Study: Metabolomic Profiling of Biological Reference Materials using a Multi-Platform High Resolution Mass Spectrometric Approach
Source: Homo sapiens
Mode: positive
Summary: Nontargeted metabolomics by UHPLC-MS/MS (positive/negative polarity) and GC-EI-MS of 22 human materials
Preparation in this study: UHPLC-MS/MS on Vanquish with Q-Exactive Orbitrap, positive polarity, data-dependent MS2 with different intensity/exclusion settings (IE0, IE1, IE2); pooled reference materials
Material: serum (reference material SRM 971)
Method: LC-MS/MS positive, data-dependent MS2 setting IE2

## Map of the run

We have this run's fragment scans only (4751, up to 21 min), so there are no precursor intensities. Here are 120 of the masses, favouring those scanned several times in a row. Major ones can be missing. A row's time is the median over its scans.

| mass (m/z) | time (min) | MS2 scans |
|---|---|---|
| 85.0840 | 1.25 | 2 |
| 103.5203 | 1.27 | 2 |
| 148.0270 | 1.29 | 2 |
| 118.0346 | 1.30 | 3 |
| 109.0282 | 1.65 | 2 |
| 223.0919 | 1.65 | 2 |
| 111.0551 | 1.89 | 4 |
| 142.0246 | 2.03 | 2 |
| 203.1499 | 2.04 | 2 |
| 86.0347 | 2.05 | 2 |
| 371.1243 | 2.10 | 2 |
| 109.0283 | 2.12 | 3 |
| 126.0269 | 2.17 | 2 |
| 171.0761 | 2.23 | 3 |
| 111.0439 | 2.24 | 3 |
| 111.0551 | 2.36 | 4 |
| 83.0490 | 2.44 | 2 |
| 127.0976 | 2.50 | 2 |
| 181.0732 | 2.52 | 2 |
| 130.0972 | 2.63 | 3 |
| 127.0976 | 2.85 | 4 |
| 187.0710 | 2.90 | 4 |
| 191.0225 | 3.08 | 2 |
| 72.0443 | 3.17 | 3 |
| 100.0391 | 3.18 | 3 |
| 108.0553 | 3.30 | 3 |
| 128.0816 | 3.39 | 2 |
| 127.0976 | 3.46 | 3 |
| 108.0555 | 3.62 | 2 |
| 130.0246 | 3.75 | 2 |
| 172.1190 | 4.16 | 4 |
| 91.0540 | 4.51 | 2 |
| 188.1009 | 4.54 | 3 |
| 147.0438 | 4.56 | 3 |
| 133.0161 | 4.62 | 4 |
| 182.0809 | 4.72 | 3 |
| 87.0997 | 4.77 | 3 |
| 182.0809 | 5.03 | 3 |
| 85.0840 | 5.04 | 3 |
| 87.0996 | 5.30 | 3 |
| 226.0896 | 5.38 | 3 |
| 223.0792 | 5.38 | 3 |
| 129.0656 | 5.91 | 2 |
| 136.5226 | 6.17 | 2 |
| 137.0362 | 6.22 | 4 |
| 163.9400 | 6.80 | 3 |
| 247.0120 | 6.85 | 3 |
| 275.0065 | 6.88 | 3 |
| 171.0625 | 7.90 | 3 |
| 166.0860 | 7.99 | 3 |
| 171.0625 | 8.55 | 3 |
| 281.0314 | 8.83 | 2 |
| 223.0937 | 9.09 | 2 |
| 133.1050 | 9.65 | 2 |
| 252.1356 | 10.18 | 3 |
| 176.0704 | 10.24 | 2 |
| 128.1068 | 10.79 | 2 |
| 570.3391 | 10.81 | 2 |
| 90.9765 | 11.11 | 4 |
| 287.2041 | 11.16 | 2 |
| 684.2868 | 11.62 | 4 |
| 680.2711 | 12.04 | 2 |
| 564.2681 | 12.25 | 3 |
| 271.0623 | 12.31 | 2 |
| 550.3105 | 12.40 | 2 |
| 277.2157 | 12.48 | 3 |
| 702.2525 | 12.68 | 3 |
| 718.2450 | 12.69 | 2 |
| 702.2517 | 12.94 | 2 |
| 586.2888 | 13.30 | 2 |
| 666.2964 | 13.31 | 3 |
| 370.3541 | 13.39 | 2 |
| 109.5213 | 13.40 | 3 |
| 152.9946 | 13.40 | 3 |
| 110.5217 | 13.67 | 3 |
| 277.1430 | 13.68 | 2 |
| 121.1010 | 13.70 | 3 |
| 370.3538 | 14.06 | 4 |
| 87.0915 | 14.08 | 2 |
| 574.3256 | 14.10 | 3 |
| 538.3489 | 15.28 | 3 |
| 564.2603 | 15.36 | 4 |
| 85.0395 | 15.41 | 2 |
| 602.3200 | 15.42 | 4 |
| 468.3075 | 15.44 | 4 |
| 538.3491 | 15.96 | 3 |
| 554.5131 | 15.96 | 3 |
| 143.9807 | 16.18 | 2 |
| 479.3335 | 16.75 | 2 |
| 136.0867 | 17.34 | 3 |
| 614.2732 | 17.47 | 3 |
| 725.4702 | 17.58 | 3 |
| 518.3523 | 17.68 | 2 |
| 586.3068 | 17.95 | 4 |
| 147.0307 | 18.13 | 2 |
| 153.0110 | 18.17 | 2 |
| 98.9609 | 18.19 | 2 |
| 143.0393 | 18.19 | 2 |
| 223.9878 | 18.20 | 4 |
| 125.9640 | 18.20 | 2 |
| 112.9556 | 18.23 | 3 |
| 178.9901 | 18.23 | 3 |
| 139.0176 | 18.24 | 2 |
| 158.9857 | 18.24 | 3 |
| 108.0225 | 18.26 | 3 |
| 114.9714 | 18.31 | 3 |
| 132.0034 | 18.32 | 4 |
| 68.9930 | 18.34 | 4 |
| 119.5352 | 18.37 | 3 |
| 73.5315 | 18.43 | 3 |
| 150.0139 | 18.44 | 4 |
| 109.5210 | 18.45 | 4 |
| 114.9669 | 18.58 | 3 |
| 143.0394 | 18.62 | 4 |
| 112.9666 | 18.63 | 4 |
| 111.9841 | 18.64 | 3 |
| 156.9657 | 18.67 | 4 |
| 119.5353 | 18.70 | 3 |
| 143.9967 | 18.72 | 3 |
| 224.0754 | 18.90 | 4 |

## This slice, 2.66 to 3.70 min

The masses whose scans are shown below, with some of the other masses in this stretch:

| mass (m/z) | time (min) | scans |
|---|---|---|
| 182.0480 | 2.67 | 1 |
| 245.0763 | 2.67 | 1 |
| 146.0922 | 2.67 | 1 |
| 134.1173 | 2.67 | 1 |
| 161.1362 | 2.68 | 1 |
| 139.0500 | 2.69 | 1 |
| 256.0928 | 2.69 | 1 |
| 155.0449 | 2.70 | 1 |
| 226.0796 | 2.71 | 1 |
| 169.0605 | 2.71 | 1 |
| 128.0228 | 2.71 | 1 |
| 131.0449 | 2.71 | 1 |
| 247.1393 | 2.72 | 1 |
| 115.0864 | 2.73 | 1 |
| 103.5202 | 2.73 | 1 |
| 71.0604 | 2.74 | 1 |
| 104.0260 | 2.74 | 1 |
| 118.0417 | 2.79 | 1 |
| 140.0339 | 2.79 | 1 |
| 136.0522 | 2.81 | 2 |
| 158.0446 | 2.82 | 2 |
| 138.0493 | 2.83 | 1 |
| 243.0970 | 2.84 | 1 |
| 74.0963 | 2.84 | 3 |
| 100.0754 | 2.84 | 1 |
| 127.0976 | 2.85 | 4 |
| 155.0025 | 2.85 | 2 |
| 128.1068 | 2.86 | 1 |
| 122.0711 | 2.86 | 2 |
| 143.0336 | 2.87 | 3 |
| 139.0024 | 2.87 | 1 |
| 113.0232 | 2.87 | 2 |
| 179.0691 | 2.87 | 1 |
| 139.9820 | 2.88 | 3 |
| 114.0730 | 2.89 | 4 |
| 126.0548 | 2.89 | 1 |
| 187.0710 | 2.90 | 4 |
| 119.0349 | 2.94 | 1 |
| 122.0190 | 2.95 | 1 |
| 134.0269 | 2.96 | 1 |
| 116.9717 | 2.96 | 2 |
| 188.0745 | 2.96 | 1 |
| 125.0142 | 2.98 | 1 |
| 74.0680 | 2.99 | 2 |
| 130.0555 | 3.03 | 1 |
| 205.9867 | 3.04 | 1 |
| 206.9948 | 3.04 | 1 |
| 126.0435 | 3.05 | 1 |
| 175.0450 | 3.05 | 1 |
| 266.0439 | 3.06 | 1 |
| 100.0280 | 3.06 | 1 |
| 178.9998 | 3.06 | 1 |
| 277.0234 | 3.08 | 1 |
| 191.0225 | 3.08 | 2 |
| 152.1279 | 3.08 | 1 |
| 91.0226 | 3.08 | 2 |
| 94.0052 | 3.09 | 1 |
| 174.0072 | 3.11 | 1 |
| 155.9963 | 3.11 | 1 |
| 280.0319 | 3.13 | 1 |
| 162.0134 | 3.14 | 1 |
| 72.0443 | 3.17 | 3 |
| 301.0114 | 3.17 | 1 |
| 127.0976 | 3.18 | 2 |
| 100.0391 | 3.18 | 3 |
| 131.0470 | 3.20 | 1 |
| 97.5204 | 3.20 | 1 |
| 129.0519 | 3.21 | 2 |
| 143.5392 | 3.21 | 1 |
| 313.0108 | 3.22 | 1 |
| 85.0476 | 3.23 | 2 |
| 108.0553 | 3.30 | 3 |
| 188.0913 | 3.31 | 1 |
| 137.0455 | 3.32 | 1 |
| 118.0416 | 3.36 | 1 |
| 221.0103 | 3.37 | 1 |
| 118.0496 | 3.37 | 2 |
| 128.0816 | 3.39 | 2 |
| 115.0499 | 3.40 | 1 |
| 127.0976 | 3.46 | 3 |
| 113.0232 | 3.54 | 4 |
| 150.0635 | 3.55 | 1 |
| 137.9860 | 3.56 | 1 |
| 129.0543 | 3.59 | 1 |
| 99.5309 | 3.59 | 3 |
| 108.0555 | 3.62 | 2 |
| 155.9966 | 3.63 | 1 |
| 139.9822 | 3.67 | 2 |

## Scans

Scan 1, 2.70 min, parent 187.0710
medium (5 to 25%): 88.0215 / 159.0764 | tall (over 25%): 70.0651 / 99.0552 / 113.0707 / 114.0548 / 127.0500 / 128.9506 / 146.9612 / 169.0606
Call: Fragment formulas: 169.0606 C7H9N2O3+, 114.0548 C5H8NO2+, 113.0707 C5H9N2O+, 70.0651 C4H8N+. Ion C7H11N2O4+, likely [M+H]+ of C7H10N2O4; structure open.
Structure candidates for C7H10N2O4 [M+H]+, most likely first: aspartyl-alanyl-diketopiperazine, CC1NC(=O)C(CC(=O)O)NC1=O, p=0.17; not listed, p=0.83

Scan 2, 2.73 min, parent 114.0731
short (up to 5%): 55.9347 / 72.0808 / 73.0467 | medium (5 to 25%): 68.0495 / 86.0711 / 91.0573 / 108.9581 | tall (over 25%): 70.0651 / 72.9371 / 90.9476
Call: Formula: undetermined. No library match.

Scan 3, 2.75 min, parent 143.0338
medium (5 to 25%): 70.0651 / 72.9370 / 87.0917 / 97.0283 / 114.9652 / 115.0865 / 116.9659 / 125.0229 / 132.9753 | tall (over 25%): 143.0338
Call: Losses from the precursor: H2O to 125.0229, CH2O2 to 97.0283. By mass alone: 125.0229 C6H5O3+, 97.0283 C5H5O2+. Formula: undetermined. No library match.

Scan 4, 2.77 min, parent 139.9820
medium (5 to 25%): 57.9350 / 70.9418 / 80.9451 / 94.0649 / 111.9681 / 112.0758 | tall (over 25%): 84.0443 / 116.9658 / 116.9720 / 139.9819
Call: Reads as inorganic or metal-containing ion.

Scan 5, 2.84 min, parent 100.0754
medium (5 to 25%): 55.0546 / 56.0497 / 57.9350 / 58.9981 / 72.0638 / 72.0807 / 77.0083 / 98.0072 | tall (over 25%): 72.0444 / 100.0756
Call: Losses from the precursor: CO to 72.0807, C2H4 to 72.0444, CH3NO to 55.0546. Fragments: 72.0807 C4H10N+, 72.0444 C3H6NO+, 55.0546 C4H7+. The ion is C5H10NO+.

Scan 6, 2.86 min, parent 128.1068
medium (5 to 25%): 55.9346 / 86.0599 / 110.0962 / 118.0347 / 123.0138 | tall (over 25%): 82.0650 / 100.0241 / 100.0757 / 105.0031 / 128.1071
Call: Fragment formulas: 110.0962 C7H12N+, 100.0757 C5H10NO+, 82.0650 C5H8N+. The ion is C7H14NO+.
Structure candidates for C7H13NO [M+H]+, most likely first: 3-imino-5-methylhexan-2-one, CC(=O)C(=N)CC(C)C, p=0.11; 1-(pyrrolidin-1-yl)propan-2-one, CC(=O)CN1CCCC1, p=0.03; not listed, p=0.86

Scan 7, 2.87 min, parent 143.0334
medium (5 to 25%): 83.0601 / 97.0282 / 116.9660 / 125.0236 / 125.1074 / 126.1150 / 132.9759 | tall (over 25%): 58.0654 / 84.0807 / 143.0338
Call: Losses from the precursor: H2O to 125.0236, CH2O2 to 97.0282. By mass alone: 125.0236 C6H5O3+, 97.0282 C5H5O2+. Formula: undetermined. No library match.

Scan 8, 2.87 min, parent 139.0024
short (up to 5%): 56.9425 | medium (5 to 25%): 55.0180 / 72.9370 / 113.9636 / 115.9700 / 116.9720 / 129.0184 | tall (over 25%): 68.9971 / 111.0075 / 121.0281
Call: The ion is C6H3O4+. Another ion of the same compound would help confirm this.

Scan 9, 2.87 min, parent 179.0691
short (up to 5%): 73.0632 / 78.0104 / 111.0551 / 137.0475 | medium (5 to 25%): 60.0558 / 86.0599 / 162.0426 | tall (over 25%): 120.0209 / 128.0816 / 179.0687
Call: Fragments: 162.0426 C5H9ClN3O+, 128.0816 C5H10N3O+, 120.0209 C4H7ClNO+, 86.0599 C4H8NO+. Ion formula probably C5H12ClN4O+.

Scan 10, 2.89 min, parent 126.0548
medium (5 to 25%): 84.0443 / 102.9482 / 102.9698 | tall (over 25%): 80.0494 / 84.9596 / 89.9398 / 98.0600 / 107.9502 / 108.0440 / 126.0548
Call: Losses from the precursor: H2O to 108.0440, CO to 98.0600, C2H2O to 84.0443, CH2O2 to 80.0494. Fragments: 108.0440 C6H6NO+, 98.0600 C5H8NO+, 80.0494 C5H6N+. The ion is C6H8NO2+.

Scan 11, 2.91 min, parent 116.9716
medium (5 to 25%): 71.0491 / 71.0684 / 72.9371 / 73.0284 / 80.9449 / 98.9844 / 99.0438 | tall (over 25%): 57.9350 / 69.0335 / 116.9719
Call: Reads as inorganic or metal-containing ion.

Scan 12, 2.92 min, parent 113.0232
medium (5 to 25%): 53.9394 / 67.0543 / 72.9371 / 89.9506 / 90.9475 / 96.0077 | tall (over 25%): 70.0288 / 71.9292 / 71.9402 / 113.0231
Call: Ion C5H5O3+, likely [M+H]+ of C5H4O3; structure open.

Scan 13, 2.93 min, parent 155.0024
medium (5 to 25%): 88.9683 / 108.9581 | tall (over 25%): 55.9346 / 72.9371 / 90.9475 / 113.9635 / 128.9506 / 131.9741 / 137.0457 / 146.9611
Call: Reads as inorganic or metal-containing ion.

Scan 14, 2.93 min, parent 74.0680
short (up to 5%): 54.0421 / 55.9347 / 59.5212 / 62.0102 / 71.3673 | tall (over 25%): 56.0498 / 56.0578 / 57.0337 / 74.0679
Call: Losses from the precursor: H2O to 56.0578. The ion is C4H9O+. What was isolated is the M+1 isotope of that ion.

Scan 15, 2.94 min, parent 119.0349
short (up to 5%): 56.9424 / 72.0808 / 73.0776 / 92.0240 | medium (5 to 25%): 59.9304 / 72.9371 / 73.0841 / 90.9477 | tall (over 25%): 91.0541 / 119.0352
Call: Losses from the precursor: HCN to 92.0240. The ion is C5H3N4+. Another ion of the same compound would help confirm this.

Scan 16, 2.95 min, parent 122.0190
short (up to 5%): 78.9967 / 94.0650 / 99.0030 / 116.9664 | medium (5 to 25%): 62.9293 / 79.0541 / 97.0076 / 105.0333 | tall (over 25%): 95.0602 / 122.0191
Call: Formula: undetermined. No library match.

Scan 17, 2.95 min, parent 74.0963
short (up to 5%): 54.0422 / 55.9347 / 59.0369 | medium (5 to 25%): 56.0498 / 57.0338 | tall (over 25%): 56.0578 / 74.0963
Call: Ion formula probably C4H12N+.

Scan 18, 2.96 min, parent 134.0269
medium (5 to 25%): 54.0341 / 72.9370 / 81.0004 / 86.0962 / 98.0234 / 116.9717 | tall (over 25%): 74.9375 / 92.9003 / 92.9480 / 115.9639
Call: By mass alone: 54.0341 C3H4N+. Formula: undetermined. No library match.

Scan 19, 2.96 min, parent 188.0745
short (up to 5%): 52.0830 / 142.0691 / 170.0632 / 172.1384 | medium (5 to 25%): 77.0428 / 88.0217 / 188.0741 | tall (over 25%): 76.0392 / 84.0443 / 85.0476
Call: The ion is C7H11N2O4+. What was isolated is the M+1 isotope of that ion.

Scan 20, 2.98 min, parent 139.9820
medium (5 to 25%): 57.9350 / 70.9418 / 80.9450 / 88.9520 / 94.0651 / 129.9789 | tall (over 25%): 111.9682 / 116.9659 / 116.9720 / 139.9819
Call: Reads as inorganic or metal-containing ion.

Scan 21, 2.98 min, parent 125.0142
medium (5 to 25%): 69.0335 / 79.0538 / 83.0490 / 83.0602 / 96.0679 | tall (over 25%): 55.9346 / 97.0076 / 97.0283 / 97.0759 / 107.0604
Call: Formula: undetermined. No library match.

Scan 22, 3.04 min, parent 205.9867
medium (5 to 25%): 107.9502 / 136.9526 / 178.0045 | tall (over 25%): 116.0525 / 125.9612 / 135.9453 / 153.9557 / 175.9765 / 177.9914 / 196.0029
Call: Reads as inorganic or metal-containing ion.

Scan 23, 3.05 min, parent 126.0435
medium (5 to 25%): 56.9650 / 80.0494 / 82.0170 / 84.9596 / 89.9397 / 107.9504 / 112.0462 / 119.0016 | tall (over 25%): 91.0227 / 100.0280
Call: By mass alone: 80.0494 C5H6N+. Formula: undetermined. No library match.

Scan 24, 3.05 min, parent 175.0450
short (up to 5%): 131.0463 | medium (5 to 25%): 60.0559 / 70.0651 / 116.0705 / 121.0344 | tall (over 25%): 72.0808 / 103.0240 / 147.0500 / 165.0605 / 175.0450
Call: Losses from the precursor: CO to 147.0500. Formula: undetermined. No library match.

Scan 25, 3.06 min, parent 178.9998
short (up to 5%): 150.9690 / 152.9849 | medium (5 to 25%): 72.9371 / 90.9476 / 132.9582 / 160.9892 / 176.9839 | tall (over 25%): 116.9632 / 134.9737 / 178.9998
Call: Reads as inorganic or metal-containing ion.

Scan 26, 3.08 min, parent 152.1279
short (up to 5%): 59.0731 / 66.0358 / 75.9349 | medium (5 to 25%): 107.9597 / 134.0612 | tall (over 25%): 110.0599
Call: Ion formula probably C6H18NO3+. Another ion of the same compound would help confirm this.

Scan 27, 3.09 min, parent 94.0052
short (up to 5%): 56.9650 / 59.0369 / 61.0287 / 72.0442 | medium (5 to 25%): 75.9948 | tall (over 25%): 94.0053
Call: Ion C2H5ClNO+, likely [M+H]+ of C2H4ClNO; structure open.
Structure candidates for C2H4ClNO [M+H]+, most likely first: Chloroacetamide, NC(=O)CCl, p=0.41; N-chloroacetamide, CC(=O)NCl, p=0.20; 2-amino-2-chloroacetaldehyde, NC(Cl)C=O, p=0.04; not listed, p=0.35

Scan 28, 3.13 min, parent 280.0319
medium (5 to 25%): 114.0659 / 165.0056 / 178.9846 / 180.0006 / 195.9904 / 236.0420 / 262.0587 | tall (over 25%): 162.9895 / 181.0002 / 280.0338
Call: Losses from the precursor: CO2 to 236.0420. By mass alone: 114.0659 C4H8N3O+. Formula candidates: C7H11N3O7P+, score 0.49. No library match.

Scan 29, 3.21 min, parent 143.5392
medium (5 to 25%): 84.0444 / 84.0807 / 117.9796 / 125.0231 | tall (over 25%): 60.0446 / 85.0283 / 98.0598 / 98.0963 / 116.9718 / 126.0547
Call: Formula: undetermined. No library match.

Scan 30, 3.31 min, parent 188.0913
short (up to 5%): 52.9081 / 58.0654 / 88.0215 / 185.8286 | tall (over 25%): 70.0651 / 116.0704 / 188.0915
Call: Fragment formulas: 116.0704 C5H10NO2+, 70.0651 C4H8N+. Ion C8H14NO4+, likely [M+H]+ of C8H13NO4; structure open.

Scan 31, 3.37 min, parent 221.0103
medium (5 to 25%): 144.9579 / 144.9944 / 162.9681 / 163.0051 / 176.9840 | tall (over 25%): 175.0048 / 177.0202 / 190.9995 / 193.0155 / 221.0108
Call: Reads as iron adduct ion (FeC6H13O5+).

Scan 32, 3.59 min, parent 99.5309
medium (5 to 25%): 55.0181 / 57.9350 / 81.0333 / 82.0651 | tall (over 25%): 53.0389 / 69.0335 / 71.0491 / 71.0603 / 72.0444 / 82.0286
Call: Formula: undetermined. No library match.

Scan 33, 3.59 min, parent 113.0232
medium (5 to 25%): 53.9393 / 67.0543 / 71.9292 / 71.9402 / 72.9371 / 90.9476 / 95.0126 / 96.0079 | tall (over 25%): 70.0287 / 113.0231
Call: Losses from the precursor: H2O to 95.0126. Ion C5H5O3+, likely [M+H]+ of C5H4O3; structure open.

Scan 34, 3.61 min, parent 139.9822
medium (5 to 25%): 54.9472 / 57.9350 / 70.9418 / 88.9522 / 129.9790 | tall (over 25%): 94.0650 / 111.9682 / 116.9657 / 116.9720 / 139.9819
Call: Reads as inorganic or metal-containing ion.

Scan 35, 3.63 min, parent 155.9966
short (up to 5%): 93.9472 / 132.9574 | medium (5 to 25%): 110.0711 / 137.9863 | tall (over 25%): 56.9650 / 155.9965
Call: Reads as inorganic or metal-containing ion.

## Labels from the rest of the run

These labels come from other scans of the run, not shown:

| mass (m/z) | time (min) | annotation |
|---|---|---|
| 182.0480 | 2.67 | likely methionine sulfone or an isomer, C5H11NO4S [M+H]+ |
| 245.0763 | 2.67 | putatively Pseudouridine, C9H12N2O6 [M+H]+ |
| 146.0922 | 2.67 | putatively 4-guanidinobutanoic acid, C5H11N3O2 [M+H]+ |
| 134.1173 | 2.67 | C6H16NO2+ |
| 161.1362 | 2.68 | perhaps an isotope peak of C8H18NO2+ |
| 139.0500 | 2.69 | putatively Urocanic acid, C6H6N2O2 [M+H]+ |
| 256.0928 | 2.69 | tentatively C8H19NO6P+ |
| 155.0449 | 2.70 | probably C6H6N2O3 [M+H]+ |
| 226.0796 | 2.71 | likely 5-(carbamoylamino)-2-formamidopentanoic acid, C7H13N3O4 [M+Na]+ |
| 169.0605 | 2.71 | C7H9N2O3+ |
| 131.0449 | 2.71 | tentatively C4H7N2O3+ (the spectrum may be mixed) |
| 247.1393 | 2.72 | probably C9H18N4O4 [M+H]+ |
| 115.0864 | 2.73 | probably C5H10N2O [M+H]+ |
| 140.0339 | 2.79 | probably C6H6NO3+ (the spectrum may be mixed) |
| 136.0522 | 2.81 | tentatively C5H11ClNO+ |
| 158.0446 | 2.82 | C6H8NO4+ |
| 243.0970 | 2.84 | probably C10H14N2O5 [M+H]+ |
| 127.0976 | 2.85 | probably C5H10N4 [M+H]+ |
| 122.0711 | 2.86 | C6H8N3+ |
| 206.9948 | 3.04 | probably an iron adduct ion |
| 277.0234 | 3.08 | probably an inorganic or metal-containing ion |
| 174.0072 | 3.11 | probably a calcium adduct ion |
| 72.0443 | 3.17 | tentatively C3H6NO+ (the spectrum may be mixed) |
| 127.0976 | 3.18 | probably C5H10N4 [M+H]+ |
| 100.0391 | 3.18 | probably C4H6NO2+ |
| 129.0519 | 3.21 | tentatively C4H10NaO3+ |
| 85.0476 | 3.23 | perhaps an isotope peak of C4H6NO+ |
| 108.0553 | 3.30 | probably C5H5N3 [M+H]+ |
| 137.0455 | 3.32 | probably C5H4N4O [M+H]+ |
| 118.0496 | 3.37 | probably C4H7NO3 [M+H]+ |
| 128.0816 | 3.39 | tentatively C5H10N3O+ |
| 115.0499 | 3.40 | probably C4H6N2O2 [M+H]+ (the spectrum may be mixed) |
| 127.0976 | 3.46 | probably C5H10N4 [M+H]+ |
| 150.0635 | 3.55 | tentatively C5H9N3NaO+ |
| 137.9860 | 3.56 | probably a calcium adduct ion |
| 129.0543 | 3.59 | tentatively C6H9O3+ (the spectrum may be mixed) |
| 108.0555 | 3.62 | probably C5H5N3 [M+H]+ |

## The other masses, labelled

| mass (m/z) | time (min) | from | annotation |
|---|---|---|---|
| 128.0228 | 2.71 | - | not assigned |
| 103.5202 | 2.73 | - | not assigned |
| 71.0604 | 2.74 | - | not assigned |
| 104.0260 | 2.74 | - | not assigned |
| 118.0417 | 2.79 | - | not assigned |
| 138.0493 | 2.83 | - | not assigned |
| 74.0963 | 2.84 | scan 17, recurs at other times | tentatively C4H12N+ (perhaps background, or a peak's tail) |
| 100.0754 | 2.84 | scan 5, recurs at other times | probably C5H10NO+ (perhaps background, or a peak's tail) |
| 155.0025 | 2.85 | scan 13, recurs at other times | probably an inorganic or metal-containing ion (perhaps background, or a peak's tail) |
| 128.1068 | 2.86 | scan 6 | C7H14NO+ |
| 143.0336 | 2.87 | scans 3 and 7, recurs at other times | not assigned (perhaps background, or a peak's tail) |
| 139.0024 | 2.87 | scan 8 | probably C6H3O4+ |
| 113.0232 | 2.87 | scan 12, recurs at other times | probably C5H4O3 [M+H]+ (perhaps background, or a peak's tail) |
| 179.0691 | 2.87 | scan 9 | tentatively C5H12ClN4O+ |
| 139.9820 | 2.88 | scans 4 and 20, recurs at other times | probably an inorganic or metal-containing ion (perhaps background, or a peak's tail) |
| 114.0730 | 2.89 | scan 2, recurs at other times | not assigned (perhaps background, or a peak's tail) |
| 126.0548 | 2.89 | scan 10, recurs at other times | probably C6H8NO2+ (perhaps background, or a peak's tail) |
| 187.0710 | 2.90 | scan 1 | probably C7H10N2O4 [M+H]+ |
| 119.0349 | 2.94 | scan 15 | probably C5H3N4+ |
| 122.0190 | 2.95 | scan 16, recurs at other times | not assigned (perhaps background, or a peak's tail) |
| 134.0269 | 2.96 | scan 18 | not assigned |
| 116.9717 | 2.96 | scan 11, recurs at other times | probably an inorganic or metal-containing ion (perhaps background, or a peak's tail) |
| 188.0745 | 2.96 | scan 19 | perhaps an isotope peak of C7H11N2O4+ |
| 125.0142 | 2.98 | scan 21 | not assigned |
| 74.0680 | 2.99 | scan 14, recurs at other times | perhaps an isotope peak of C4H9O+ (perhaps background, or a peak's tail) |
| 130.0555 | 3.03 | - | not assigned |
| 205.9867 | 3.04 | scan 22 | probably an inorganic or metal-containing ion |
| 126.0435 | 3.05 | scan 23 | not assigned |
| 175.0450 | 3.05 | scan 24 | not assigned |
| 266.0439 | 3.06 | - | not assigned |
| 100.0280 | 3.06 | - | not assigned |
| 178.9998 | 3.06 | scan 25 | probably an inorganic or metal-containing ion |
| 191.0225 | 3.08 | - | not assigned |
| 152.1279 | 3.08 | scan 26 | tentatively C6H18NO3+ |
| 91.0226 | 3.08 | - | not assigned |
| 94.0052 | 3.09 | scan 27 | probably C2H4ClNO [M+H]+ |
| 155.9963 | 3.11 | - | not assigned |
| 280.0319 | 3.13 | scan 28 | not assigned |
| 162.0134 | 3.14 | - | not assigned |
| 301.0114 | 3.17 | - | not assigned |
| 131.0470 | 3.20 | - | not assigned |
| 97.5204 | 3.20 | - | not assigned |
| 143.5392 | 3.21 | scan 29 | not assigned |
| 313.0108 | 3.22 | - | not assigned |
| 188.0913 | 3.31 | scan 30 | probably C8H13NO4 [M+H]+ |
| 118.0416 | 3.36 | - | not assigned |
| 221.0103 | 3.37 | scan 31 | probably an iron adduct ion |
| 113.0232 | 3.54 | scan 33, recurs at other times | probably C5H4O3 [M+H]+ (perhaps background, or a peak's tail) |
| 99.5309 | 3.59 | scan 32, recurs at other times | not assigned (perhaps background, or a peak's tail) |
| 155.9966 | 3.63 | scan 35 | probably an inorganic or metal-containing ion |
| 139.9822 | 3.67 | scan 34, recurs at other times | probably an inorganic or metal-containing ion (perhaps background, or a peak's tail) |